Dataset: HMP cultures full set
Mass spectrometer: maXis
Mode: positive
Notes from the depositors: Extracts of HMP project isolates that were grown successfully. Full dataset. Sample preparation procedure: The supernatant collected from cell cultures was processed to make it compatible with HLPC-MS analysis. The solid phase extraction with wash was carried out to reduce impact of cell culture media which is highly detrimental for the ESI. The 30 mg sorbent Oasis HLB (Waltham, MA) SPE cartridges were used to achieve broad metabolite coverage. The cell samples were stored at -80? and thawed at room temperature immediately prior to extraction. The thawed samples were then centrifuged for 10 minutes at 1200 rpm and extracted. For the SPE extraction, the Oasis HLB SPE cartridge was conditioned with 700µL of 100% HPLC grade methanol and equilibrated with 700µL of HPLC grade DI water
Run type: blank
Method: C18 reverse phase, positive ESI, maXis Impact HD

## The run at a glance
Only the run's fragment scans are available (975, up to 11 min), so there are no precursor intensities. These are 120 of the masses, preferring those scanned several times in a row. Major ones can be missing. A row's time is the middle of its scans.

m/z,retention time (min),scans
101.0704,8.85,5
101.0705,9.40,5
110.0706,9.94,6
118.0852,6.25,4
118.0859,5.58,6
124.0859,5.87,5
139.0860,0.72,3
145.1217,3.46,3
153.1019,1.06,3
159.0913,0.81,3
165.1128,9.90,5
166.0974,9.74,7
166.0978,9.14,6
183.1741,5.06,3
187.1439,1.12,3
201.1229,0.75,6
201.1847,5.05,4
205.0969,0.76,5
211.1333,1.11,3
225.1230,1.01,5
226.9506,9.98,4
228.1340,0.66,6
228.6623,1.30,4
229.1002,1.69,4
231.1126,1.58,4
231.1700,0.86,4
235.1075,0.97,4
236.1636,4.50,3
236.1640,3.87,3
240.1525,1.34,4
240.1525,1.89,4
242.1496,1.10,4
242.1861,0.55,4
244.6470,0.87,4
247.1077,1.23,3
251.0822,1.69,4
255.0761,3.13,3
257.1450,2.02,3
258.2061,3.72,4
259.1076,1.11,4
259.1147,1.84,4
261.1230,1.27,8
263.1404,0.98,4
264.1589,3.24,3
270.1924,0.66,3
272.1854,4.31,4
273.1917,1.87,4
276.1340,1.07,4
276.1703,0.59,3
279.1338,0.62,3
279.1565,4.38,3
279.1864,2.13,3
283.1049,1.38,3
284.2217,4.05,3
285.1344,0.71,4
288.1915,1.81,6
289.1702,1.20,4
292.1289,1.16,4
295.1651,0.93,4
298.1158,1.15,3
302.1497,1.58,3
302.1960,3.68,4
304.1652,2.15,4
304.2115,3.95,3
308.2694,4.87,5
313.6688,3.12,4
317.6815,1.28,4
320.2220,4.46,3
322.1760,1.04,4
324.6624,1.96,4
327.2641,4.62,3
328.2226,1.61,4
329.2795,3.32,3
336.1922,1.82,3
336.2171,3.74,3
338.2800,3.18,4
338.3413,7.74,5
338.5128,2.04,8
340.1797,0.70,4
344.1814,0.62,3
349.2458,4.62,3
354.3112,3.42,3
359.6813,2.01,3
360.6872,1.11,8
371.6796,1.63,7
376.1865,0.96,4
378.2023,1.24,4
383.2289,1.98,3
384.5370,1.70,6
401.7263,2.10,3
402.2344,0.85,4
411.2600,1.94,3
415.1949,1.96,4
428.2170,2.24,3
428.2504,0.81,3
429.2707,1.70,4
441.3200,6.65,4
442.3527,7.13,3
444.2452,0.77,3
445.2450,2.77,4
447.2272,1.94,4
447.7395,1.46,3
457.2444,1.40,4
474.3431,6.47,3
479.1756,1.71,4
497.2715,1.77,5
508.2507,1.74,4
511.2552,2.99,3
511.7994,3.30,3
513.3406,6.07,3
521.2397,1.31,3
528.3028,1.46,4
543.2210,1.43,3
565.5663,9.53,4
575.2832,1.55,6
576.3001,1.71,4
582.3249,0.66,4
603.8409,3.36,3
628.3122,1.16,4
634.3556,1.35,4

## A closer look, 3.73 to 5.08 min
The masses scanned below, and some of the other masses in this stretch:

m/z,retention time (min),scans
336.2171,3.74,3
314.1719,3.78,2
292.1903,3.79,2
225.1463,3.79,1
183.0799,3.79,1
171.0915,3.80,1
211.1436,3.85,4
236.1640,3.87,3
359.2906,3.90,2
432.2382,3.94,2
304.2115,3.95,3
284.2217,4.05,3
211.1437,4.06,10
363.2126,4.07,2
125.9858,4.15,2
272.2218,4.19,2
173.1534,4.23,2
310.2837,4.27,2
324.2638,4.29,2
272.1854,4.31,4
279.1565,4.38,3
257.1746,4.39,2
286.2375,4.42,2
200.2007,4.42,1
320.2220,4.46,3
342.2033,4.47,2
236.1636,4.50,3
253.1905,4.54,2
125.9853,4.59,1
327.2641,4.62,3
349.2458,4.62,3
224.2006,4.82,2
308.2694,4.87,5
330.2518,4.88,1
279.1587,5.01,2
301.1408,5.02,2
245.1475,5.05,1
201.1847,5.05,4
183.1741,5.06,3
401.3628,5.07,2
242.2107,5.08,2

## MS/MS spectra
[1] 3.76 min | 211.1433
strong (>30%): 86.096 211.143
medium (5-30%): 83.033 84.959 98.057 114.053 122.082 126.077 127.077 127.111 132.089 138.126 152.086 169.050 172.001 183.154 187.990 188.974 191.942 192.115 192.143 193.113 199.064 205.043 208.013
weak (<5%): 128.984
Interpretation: Ion formula C11H19N2O2+; adduct and structure open. A better scan would help confirm this.

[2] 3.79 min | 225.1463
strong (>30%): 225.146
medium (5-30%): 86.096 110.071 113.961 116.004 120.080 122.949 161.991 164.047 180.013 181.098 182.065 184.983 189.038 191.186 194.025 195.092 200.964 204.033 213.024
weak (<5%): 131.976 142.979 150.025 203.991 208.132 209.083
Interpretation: Low-mass fragments fit 110.071 C5H8N3+, 86.096 C5H12N+.

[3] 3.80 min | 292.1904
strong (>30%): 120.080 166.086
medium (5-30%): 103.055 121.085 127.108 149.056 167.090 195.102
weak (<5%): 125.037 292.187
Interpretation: Tentatively Phe-C8:0, CCCCCCCC(=O)NC(Cc1ccccc1)C(=O)O (C17H25NO3, [M+H]+). Class: Carboxylic acids and derivatives.
Peak assignments: 292.187 = C17H26NO3+ (precursor); 166.086 = C9H12NO2+; 120.080 = C8H10N+; 103.055 = C8H7+
Chance of each structure for C17H25NO3 [M+H]+: Phe-C8:0, CCCCCCCC(=O)NC(Cc1ccccc1)C(=O)O, p=0.69; something else, p=0.31

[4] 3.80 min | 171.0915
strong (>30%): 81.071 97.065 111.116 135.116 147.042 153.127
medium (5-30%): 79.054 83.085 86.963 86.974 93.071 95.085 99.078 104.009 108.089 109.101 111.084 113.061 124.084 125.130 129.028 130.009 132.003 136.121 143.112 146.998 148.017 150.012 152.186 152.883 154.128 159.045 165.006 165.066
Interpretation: Low-mass fragments fit 135.116 C10H15+, 111.116 C8H15+, 95.085 C7H11+, 83.085 C6H11+.

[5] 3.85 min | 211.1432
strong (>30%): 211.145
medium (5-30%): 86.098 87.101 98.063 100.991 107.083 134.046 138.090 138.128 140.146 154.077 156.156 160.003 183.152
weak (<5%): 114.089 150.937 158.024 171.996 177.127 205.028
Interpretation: Ion formula C11H19N2O2+; adduct and structure open. A better scan would help confirm this.

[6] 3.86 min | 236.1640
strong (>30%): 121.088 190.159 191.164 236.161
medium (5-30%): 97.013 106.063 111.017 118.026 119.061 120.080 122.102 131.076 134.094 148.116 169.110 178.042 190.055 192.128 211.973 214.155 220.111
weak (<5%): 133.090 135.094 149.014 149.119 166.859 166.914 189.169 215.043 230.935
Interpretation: Neutral losses: CH2O2 to 190.159. Low-mass fragments fit 120.080 C8H10N+.

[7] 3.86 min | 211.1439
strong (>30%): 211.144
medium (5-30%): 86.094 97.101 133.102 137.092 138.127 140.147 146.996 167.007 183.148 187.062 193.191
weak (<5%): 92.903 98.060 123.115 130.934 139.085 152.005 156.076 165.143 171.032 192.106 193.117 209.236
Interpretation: Ion C11H19N2O2+, likely [M+H]+ of C11H18N2O2; structure open.

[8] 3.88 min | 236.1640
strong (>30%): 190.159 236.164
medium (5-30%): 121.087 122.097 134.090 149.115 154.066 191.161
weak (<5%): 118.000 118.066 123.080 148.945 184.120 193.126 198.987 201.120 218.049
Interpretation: Ion C14H22NO2+, likely [M+H]+ of C14H21NO2; structure open.
Peak assignments: 236.164 = C14H22NO2+ (precursor); 190.159 = C13H20N+ (loss of CH2O2); 123.080 = C8H11O+
Chance of each structure for C14H21NO2 [M+H]+: 5-octylpyridine-2-carboxylic acid, CCCCCCCCc1ccc(C(=O)O)nc1, p=0.14; something else, p=0.86

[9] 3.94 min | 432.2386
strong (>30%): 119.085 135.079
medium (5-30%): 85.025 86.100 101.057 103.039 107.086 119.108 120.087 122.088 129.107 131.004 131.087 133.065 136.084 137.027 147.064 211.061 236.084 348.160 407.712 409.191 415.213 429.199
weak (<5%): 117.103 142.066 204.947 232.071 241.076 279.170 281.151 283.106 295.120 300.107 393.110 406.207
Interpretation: Ion formula C24H34NO6+; adduct and structure open. A better scan would help confirm this.
Peak assignments: 147.064 = C6H11O4+; 135.079 = C9H11O+; 133.065 = C9H9O+; 119.085 = C9H11+; 107.086 = C8H11+; 103.039 = C4H7O3+

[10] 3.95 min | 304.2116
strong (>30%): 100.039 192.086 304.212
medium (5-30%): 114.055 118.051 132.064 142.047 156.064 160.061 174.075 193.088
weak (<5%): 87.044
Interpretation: Formula candidates: C15H30NO5+ 0.59. Under C15H30NO5+: fragments: 192.086 C7H14NO5+, 174.075 C7H12NO4+, 160.061 C6H10NO4+, 132.064 C5H10NO3+, 114.055 C5H8NO2+, 100.039 C4H6NO2+, 87.044 C4H7O2+.

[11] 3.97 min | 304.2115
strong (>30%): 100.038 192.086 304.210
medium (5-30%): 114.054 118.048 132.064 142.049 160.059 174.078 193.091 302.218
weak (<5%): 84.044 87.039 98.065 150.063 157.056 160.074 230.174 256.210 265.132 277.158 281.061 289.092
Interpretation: Ion C15H30NO5+, likely [M+H]+ of C15H29NO5; structure open.
Peak assignments: 304.210 = C15H30NO5+ (precursor); 192.086 = C7H14NO5+; 142.049 = C6H8NO3+; 132.064 = C5H10NO3+; 118.048 = C4H8NO3+; 114.054 = C5H8NO2+; 100.038 = C4H6NO2+

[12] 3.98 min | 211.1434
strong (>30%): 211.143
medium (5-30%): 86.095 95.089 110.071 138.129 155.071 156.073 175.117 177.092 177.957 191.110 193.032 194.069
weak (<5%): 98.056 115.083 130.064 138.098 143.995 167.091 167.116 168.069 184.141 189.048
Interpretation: Ion formula C11H19N2O2+; adduct and structure open. A better scan would help confirm this.

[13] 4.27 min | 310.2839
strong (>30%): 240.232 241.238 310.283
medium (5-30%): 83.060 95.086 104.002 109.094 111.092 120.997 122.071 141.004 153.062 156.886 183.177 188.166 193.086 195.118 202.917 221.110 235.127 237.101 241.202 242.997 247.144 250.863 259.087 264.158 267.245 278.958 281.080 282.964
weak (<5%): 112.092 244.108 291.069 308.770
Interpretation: Low-mass fragments fit 83.060 C4H7N2+.

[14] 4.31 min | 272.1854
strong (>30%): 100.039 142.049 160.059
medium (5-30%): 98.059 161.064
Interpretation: Ion C14H26NO4+, likely [M+H]+ of C14H25NO4; structure open.
Peak assignments: 160.059 = C6H10NO4+; 142.049 = C6H8NO3+; 100.039 = C4H6NO2+; 98.059 = C5H8NO+

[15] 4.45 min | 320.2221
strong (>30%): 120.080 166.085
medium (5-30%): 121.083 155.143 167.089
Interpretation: Putatively Phe-C10:0 (C19H29NO3, [M+H]+): CCCCCCCCCC(=O)NC(Cc1ccccc1)C(=O)O.
Peak assignments: 166.085 = C9H12NO2+ (piece *NC(Cc1ccccc1)C(=O)O); 120.080 = C8H10N+ phenylalanine immonium

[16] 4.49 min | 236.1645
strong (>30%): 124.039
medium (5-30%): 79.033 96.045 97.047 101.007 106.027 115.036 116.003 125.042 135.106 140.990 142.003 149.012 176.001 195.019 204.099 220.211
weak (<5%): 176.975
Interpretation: Ion formula C14H22NO2+; adduct and structure open.
Peak assignments: 124.039 = C6H6NO2+; 106.027 = C6H4NO+

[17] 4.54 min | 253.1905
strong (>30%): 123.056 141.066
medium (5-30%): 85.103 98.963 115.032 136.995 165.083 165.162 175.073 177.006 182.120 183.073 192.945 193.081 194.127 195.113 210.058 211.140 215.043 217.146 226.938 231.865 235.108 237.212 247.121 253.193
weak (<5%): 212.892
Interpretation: Ion formula probably C14H25N2O2+.
Peak assignments: 253.193 = C14H25N2O2+ (precursor); 165.162 = C12H21+ (loss of C2H4N2O2); 141.066 = C6H9N2O2+

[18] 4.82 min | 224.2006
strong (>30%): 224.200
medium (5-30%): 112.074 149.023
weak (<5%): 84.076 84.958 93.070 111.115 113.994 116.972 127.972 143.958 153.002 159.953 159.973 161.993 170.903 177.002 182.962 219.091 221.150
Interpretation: Ion formula probably C14H26NO+.

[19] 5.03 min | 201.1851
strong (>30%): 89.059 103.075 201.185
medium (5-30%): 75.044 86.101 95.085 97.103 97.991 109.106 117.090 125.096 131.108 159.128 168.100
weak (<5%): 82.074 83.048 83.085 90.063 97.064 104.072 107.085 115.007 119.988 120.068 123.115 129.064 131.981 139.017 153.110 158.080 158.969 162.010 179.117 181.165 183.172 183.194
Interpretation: Ion formula C12H25O2+; adduct and structure open.
Peak assignments: 201.185 = C12H25O2+ (precursor); 117.090 = C6H13O2+ (loss of C6H12); 107.085 = C8H11+; 103.075 = C5H11O2+ (loss of C7H14); 97.064 = C6H9O+; 95.085 = C7H11+; 83.085 = C6H11+; 83.048 = C5H7O+; 75.044 = C3H7O2+
Chance of each structure for C12H24O2 [M+H]+: Dodecanoic acid, CCCCCCCCCCCC(=O)O, p=0.26; Decyl acetate, CCCCCCCCCCOC(C)=O, p=0.08; something else, p=0.66

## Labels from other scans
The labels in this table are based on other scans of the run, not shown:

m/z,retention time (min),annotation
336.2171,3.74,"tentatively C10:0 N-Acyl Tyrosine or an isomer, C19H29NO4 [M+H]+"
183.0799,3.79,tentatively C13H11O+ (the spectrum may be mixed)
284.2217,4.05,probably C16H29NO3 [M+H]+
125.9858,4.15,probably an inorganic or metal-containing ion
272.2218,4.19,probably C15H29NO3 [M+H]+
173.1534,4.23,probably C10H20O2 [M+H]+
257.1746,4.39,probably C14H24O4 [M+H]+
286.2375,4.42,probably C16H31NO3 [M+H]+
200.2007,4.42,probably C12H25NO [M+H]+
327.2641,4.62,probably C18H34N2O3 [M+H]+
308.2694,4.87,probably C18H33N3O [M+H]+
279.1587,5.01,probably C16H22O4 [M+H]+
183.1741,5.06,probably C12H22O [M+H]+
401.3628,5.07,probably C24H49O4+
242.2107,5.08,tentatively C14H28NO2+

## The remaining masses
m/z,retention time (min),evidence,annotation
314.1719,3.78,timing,probably [M+Na]+ of the molecule that gives 292.1903 (tentatively Phe-C8:0)
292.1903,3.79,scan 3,"tentatively Phe-C8:0, C17H25NO3 [M+H]+"
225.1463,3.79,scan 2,unassigned
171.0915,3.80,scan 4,unassigned
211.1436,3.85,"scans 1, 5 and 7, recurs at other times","probably C11H18N2O2 [M+H]+ (perhaps background, or a peak's tail)"
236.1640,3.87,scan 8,probably C14H21NO2 [M+H]+
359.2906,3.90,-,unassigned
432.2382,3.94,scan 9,probably C24H34NO6+
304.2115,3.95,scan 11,probably C15H29NO5 [M+H]+
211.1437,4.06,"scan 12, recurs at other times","probably C11H19N2O2+ (perhaps background, or a peak's tail)"
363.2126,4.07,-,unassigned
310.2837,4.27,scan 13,unassigned
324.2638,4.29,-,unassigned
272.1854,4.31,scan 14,probably C14H25NO4 [M+H]+
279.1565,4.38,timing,probably [M+Na]+ of the molecule that gives 257.1746 (C14H24O4)
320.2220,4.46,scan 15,"putatively Phe-C10:0, C19H29NO3 [M+H]+"
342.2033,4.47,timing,probably [M+Na]+ of the molecule that gives 320.2220 (putatively Phe-C10:0)
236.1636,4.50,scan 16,C14H22NO2+
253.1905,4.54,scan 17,tentatively C14H25N2O2+
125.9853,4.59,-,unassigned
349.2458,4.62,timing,probably [M+Na]+ of the molecule that gives 327.2641 (C18H34N2O3)
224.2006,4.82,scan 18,tentatively C14H26NO+
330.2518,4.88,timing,probably [M+Na]+ of the molecule that gives 308.2694 (C18H33N3O)
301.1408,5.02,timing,probably [M+Na]+ of the molecule that gives 279.1587 (C16H22O4)
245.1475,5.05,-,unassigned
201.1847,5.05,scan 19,C12H25O2+

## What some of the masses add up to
- At 3.79 min, 2 masses probably come from one molecule, tentatively Phe-C8:0 (C17H25NO3): 292.1903 [M+H]+ and 314.1719 [M+Na]+.
- At 4.39 min, 2 masses probably come from one molecule, C14H24O4: 257.1746 [M+H]+ and 279.1565 [M+Na]+.
- At 4.46 min, 2 masses probably come from one molecule, putatively Phe-C10:0 (C19H29NO3): 320.2220 [M+H]+ and 342.2033 [M+Na]+.
- At 4.62 min, 2 masses probably come from one molecule, C18H34N2O3: 327.2641 [M+H]+ and 349.2458 [M+Na]+.
- At 4.87 min, 2 masses probably come from one molecule, C18H33N3O: 308.2694 [M+H]+ and 330.2518 [M+Na]+.
- At 5.01 min, 2 masses probably come from one molecule, C16H22O4: 279.1587 [M+H]+ and 301.1408 [M+Na]+.